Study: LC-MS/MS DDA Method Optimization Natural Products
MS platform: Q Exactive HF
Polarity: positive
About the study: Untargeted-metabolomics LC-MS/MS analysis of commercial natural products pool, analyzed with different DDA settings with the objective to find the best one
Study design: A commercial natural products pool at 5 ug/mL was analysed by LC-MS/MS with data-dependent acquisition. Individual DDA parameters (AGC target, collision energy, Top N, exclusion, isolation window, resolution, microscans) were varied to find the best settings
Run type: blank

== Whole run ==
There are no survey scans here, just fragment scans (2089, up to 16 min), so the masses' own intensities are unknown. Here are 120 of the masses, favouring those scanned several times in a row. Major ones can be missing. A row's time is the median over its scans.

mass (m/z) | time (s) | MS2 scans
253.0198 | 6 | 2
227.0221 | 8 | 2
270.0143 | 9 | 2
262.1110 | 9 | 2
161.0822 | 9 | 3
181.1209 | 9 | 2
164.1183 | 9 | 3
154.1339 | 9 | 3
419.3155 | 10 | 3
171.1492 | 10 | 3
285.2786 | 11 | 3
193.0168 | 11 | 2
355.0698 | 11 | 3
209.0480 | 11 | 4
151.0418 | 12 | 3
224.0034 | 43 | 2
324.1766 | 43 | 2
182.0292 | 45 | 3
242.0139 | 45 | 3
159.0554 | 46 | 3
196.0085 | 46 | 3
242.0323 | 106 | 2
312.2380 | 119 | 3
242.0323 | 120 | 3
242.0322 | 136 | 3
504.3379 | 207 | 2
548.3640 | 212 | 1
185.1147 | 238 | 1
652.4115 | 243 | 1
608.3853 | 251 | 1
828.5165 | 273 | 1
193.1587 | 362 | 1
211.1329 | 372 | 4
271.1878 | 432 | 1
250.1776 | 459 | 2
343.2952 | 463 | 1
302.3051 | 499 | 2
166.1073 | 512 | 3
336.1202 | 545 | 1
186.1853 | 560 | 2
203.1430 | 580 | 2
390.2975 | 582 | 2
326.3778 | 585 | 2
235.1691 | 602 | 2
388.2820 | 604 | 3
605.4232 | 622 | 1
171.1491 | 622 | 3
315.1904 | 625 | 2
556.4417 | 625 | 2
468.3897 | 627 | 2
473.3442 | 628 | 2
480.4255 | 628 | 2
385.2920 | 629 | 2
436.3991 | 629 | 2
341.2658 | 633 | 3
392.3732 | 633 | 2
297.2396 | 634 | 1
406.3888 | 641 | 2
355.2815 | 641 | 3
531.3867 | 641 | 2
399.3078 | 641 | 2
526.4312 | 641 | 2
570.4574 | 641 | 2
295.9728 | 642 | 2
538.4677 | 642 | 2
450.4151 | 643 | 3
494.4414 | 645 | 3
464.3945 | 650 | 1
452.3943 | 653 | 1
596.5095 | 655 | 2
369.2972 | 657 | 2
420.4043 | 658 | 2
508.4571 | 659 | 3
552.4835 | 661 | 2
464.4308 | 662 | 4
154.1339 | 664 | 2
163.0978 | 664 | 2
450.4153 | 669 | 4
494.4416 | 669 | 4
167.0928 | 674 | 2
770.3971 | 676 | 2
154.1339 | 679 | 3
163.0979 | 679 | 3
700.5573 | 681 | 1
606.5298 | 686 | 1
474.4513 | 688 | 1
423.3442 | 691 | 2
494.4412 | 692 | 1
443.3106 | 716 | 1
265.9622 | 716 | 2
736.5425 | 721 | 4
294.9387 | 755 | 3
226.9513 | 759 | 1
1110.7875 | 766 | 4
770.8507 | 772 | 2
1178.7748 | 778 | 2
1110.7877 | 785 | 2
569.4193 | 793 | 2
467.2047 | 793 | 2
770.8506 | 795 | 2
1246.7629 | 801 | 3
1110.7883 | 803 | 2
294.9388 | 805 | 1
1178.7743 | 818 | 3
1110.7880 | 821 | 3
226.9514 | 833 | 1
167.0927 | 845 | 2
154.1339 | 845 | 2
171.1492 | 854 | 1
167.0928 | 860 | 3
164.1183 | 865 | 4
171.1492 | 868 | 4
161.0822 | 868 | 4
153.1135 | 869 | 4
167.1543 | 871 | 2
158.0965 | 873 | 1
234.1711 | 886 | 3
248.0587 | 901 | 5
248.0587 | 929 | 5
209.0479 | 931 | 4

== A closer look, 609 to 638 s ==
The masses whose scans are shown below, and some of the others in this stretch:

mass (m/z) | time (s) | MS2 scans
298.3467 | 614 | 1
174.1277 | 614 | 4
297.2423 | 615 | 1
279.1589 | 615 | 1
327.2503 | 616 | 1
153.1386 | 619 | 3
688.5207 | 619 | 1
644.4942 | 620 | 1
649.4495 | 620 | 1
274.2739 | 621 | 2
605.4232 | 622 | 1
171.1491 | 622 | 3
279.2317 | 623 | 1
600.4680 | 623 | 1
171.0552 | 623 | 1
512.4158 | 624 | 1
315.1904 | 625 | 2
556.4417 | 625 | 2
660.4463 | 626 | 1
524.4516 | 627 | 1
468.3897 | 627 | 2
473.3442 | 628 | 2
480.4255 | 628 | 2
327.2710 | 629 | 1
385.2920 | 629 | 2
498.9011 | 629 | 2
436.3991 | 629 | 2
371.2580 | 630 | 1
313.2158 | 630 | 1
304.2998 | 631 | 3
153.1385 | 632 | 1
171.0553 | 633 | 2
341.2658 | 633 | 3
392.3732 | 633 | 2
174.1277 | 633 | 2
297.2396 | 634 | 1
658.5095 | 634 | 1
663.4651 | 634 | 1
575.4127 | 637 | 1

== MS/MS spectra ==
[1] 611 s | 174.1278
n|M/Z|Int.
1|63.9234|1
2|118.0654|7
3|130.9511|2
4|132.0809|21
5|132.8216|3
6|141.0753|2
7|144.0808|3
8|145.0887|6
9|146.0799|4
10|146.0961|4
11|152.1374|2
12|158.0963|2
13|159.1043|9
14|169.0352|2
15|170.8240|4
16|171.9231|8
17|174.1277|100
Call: Likely 2,2,4-Trimethyl-1,2-dihydroquinoline, CC1=CC(C)(C)Nc2ccccc21 (C12H15N, [M+H]+).
Annotated peaks:
- 118.0654 = C8H8N+ (loss of C4H8)
- 132.0809 = C9H10N+ (loss of C3H6)
- 144.0808 = C10H10N+ (loss of C2H6)
- 145.0887 = C10H11N+•
- 146.0961 = C10H12N+ (loss of C2H4)
- 158.0963 = C11H12N+ (loss of CH4)
- 159.1043 = C11H13N+•
- 174.1277 = C12H16N+ (precursor)
Ranked candidates for C12H15N [M+H]+:
- 2,2,4-Trimethyl-1,2-dihydroquinoline, CC1=CC(C)(C)Nc2ccccc21 0.85
- other 0.15

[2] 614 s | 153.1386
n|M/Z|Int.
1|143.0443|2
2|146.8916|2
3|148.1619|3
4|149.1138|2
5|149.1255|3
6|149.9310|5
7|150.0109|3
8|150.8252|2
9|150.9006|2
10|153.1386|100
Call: Ion formula probably C9H17N2+. This scan alone may not settle the call.

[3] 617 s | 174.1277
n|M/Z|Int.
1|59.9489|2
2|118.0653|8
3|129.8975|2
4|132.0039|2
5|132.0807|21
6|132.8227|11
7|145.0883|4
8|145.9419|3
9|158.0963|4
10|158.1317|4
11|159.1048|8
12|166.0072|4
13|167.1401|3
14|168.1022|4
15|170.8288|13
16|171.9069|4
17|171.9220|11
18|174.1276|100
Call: Ion C12H16N+, likely [M+H]+ of C12H15N; structure open.

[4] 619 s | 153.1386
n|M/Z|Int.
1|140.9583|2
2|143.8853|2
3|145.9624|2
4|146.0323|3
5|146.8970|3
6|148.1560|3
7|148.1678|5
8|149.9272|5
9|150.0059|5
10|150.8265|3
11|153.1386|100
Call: Ion formula probably C9H17N2+.

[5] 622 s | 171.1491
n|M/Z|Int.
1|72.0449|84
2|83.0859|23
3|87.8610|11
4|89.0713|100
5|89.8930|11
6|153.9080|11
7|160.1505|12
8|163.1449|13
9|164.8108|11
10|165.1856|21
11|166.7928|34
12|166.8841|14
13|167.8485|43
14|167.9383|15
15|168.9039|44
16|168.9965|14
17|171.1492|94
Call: Ion C9H19N2O+, likely [M+H]+ of C9H18N2O; structure open.

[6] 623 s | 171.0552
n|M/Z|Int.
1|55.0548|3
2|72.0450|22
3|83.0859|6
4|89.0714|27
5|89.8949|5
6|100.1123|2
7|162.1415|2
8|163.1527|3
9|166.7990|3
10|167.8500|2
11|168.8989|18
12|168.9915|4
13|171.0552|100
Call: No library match. Formula: undetermined.

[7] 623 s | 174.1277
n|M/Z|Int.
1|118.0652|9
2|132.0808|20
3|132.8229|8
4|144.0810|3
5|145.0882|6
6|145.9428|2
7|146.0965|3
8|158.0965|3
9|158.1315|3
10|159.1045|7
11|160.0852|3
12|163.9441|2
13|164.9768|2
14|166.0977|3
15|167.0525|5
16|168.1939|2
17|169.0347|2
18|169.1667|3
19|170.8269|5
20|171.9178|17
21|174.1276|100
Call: Ion C12H16N+, likely [M+H]+ of C12H15N; structure open.

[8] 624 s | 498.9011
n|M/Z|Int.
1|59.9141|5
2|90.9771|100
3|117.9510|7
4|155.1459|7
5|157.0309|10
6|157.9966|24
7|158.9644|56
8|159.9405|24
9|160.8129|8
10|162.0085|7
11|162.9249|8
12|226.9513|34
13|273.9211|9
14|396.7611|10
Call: Likely salt cluster ion.

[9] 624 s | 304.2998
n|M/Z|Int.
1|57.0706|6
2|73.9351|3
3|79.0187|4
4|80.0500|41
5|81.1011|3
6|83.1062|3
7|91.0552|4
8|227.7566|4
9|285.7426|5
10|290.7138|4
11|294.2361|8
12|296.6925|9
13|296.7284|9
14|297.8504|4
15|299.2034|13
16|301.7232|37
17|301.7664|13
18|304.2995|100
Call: Tentatively Cetylpyridinium, CCCCCCCCCCCCCCCC[n+]1ccccc1 or a related isomer (C21H38N, [M]+).

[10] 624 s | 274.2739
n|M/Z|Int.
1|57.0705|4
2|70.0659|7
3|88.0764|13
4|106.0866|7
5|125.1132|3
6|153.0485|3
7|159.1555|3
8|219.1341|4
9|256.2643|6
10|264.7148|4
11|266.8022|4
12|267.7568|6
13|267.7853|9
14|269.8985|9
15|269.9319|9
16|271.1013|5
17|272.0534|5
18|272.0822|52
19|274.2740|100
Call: Ion formula probably C16H36NO2+.

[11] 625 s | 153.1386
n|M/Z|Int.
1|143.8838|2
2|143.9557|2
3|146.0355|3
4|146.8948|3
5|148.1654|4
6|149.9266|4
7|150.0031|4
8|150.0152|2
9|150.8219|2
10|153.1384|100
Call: Ion formula probably C9H17N2+.

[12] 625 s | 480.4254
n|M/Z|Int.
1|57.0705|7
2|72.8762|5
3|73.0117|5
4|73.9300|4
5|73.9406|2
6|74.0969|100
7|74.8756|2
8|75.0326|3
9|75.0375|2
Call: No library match. Formula: undetermined.

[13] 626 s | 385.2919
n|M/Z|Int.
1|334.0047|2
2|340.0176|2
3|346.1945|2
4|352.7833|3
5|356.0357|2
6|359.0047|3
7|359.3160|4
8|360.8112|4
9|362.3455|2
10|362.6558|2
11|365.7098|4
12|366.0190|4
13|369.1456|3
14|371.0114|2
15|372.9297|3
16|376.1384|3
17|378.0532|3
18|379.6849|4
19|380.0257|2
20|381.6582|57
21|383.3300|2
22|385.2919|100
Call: Ion formula probably C20H42NaO5+. This ion alone may not settle the call.

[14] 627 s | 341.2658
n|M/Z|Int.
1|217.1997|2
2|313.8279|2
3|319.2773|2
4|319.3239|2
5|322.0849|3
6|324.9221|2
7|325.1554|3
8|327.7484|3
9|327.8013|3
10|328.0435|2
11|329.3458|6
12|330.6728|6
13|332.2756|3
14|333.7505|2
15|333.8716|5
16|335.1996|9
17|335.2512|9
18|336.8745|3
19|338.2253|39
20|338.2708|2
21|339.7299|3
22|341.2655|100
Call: Ion formula probably C18H38NaO4+. This ion alone may not settle the call.

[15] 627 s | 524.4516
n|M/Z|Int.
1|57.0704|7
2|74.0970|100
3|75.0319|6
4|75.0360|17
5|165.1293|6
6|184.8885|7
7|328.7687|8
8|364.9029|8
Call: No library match. Formula: undetermined.

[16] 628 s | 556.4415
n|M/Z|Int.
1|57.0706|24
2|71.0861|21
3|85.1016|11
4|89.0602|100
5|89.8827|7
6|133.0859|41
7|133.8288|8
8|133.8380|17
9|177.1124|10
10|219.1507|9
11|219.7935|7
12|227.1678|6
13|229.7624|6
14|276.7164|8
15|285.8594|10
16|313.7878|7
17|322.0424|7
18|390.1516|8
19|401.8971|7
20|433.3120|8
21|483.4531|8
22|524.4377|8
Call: Ion C28H62NO9+, likely [M+NH4]+ of C28H58O9; structure open. Class: Organooxygen compounds.
Annotated peaks:
- 57.0706 = C4H9+
- 71.0861 = C5H11+
- 85.1016 = C6H13+
- 89.0602 = C4H9O2+
- 133.0859 = C6H13O3+
- 177.1124 = C8H17O4+
Ranked candidates for C28H58O9 [M+NH4]+:
- Octaethylene glycol monododecyl ether, CCCCCCCCCCCCOCCOCCOCCOCCOCCOCCOCCOCCO 0.49
- other 0.51

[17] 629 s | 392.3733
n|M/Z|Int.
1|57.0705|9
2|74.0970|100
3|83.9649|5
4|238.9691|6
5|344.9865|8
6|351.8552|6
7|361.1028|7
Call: Ion formula probably C22H50NO4+.
Annotated peaks:
- 57.0705 = C4H9+

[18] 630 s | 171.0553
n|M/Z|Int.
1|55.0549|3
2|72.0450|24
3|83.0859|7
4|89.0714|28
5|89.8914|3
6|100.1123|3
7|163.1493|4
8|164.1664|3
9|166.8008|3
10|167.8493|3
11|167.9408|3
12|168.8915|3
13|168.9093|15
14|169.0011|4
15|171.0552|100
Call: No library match. Formula: undetermined.

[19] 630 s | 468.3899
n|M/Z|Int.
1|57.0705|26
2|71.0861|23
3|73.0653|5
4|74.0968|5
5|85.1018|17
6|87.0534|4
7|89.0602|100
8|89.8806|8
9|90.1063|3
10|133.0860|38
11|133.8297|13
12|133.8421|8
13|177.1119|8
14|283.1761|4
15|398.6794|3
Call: Tentatively Hexaethylene glycol monododecyl ether, CCCCCCCCCCCCOCCOCCOCCOCCOCCOCCO or a related isomer (C24H50O7, [M+NH4]+). Class: Organooxygen compounds.
Annotated peaks:
- 57.0705 = C4H9+
- 71.0861 = C5H11+
- 73.0653 = C4H9O+
- 85.1018 = C6H13+
- 283.1761 = C12H27O7+

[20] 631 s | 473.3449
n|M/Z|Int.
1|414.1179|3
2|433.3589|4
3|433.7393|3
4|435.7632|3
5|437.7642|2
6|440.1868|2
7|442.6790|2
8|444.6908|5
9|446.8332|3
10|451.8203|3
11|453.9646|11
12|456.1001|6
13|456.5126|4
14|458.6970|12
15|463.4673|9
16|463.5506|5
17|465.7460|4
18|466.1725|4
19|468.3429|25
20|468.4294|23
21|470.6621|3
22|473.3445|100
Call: Comes out with scan 19, and the two masses fit one molecule, C24H50O7, as [M+NH4]+ there and [M+Na]+ here. The ion is then C24H50NaO7+.

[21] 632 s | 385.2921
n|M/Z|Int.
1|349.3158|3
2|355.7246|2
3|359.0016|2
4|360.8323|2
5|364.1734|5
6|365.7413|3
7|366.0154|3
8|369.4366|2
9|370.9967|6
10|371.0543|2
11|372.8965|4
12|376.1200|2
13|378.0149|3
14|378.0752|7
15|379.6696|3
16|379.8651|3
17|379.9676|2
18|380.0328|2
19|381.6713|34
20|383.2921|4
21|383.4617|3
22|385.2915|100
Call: Ion formula C20H42NaO5+; adduct and structure open. This ion alone may not settle the call.

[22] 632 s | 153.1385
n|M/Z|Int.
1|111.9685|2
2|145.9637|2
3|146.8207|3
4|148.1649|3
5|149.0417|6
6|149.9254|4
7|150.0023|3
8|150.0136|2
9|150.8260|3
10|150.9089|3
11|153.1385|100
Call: Ion formula probably C9H17N2+. This ion alone may not settle the call.

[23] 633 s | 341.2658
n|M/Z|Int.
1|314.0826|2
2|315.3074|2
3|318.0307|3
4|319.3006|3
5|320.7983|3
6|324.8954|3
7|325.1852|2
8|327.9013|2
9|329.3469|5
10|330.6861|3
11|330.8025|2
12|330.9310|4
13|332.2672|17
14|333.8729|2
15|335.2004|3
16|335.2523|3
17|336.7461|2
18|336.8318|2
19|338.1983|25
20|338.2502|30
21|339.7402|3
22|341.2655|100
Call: Ion formula probably C18H38NaO4+. This ion alone may not settle the call.

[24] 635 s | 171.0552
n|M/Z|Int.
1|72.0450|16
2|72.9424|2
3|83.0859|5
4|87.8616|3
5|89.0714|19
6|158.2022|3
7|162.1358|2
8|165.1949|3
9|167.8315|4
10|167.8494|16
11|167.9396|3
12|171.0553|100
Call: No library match. Formula: undetermined.

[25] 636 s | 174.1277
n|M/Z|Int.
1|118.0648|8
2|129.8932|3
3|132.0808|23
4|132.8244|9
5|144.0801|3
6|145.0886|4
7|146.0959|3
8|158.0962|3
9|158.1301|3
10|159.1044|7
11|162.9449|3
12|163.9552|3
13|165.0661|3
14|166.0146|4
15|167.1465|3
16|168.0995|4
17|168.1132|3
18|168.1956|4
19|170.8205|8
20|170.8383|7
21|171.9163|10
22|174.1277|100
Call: Ion C12H16N+, likely [M+H]+ of C12H15N; structure open.

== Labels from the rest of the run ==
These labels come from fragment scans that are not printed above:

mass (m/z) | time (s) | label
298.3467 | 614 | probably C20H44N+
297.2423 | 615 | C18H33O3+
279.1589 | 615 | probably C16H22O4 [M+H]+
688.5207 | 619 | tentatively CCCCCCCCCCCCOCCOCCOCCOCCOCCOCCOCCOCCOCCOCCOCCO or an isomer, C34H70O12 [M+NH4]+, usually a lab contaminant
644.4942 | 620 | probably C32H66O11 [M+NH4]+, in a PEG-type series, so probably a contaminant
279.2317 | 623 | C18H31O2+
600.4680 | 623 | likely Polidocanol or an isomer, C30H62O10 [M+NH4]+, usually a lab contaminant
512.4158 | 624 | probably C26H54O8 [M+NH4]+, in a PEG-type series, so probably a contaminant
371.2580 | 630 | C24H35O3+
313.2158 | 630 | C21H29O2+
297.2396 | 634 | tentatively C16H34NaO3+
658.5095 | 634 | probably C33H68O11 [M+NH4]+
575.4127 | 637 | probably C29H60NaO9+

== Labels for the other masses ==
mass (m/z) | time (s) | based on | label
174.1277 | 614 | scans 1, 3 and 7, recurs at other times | likely 2,2,4-Trimethyl-1,2-dihydroquinoline, C12H15N [M+H]+, usually a lab contaminant (perhaps background, or a peak's tail)
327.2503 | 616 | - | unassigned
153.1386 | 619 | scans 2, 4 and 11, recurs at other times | tentatively C9H17N2+ (perhaps background, or a peak's tail)
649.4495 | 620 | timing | probably [M+Na]+ of the molecule that gives 644.4942 (C32H66O11), in a PEG-type series, so probably a contaminant
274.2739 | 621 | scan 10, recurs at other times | tentatively C16H36NO2+ (perhaps background, or a peak's tail)
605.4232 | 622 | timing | probably [M+Na]+ of the molecule that gives 600.4680 (likely Polidocanol or an isomer), usually a lab contaminant
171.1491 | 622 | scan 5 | probably C9H18N2O [M+H]+
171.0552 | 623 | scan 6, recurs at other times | unassigned (perhaps background, or a peak's tail)
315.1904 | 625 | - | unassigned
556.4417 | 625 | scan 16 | probably C28H58O9 [M+NH4]+, in a PEG-type series, so probably a contaminant
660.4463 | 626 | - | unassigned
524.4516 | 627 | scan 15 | unassigned
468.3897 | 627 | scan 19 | tentatively Hexaethylene glycol monododecyl ether or an isomer, C24H50O7 [M+NH4]+, usually a lab contaminant
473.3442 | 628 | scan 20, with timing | probably [M+Na]+ of the molecule that gives 468.3897 (tentatively Hexaethylene glycol monododecyl ether or an isomer), usually a lab contaminant
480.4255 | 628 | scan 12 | unassigned
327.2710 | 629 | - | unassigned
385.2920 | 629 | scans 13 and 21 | tentatively C20H42NaO5+
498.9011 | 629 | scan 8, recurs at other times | probably a salt cluster ion (perhaps background, or a peak's tail)
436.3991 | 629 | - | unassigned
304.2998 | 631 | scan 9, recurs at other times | tentatively Cetylpyridinium or an isomer, C21H38N [M]+, usually a lab contaminant (perhaps background, or a peak's tail)
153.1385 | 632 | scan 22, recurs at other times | tentatively C9H17N2+ (perhaps background, or a peak's tail)
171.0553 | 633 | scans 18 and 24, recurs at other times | unassigned (perhaps background, or a peak's tail)
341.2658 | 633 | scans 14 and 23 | tentatively C18H38NaO4+
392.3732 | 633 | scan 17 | tentatively C22H50NO4+
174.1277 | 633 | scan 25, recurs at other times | probably C12H15N [M+H]+ (perhaps background, or a peak's tail)
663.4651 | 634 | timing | probably [M+Na]+ of the molecule that gives 658.5095 (C33H68O11)

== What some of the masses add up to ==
- At 620 s, 2 masses probably come from one molecule, C32H66O11, in a PEG-type series, so probably a contaminant: 644.4942 [M+NH4]+ and 649.4495 [M+Na]+.
- At 623 s, 2 masses probably come from one molecule, likely Polidocanol or an isomer (C30H62O10), usually a lab contaminant: 600.4680 [M+NH4]+ and 605.4232 [M+Na]+.
- At 627 s, 2 masses probably come from one molecule, tentatively Hexaethylene glycol monododecyl ether or an isomer (C24H50O7), usually a lab contaminant: 468.3897 [M+NH4]+ and 473.3442 [M+Na]+.
- At 634 s, 2 masses probably come from one molecule, C33H68O11: 658.5095 [M+NH4]+ and 663.4651 [M+Na]+.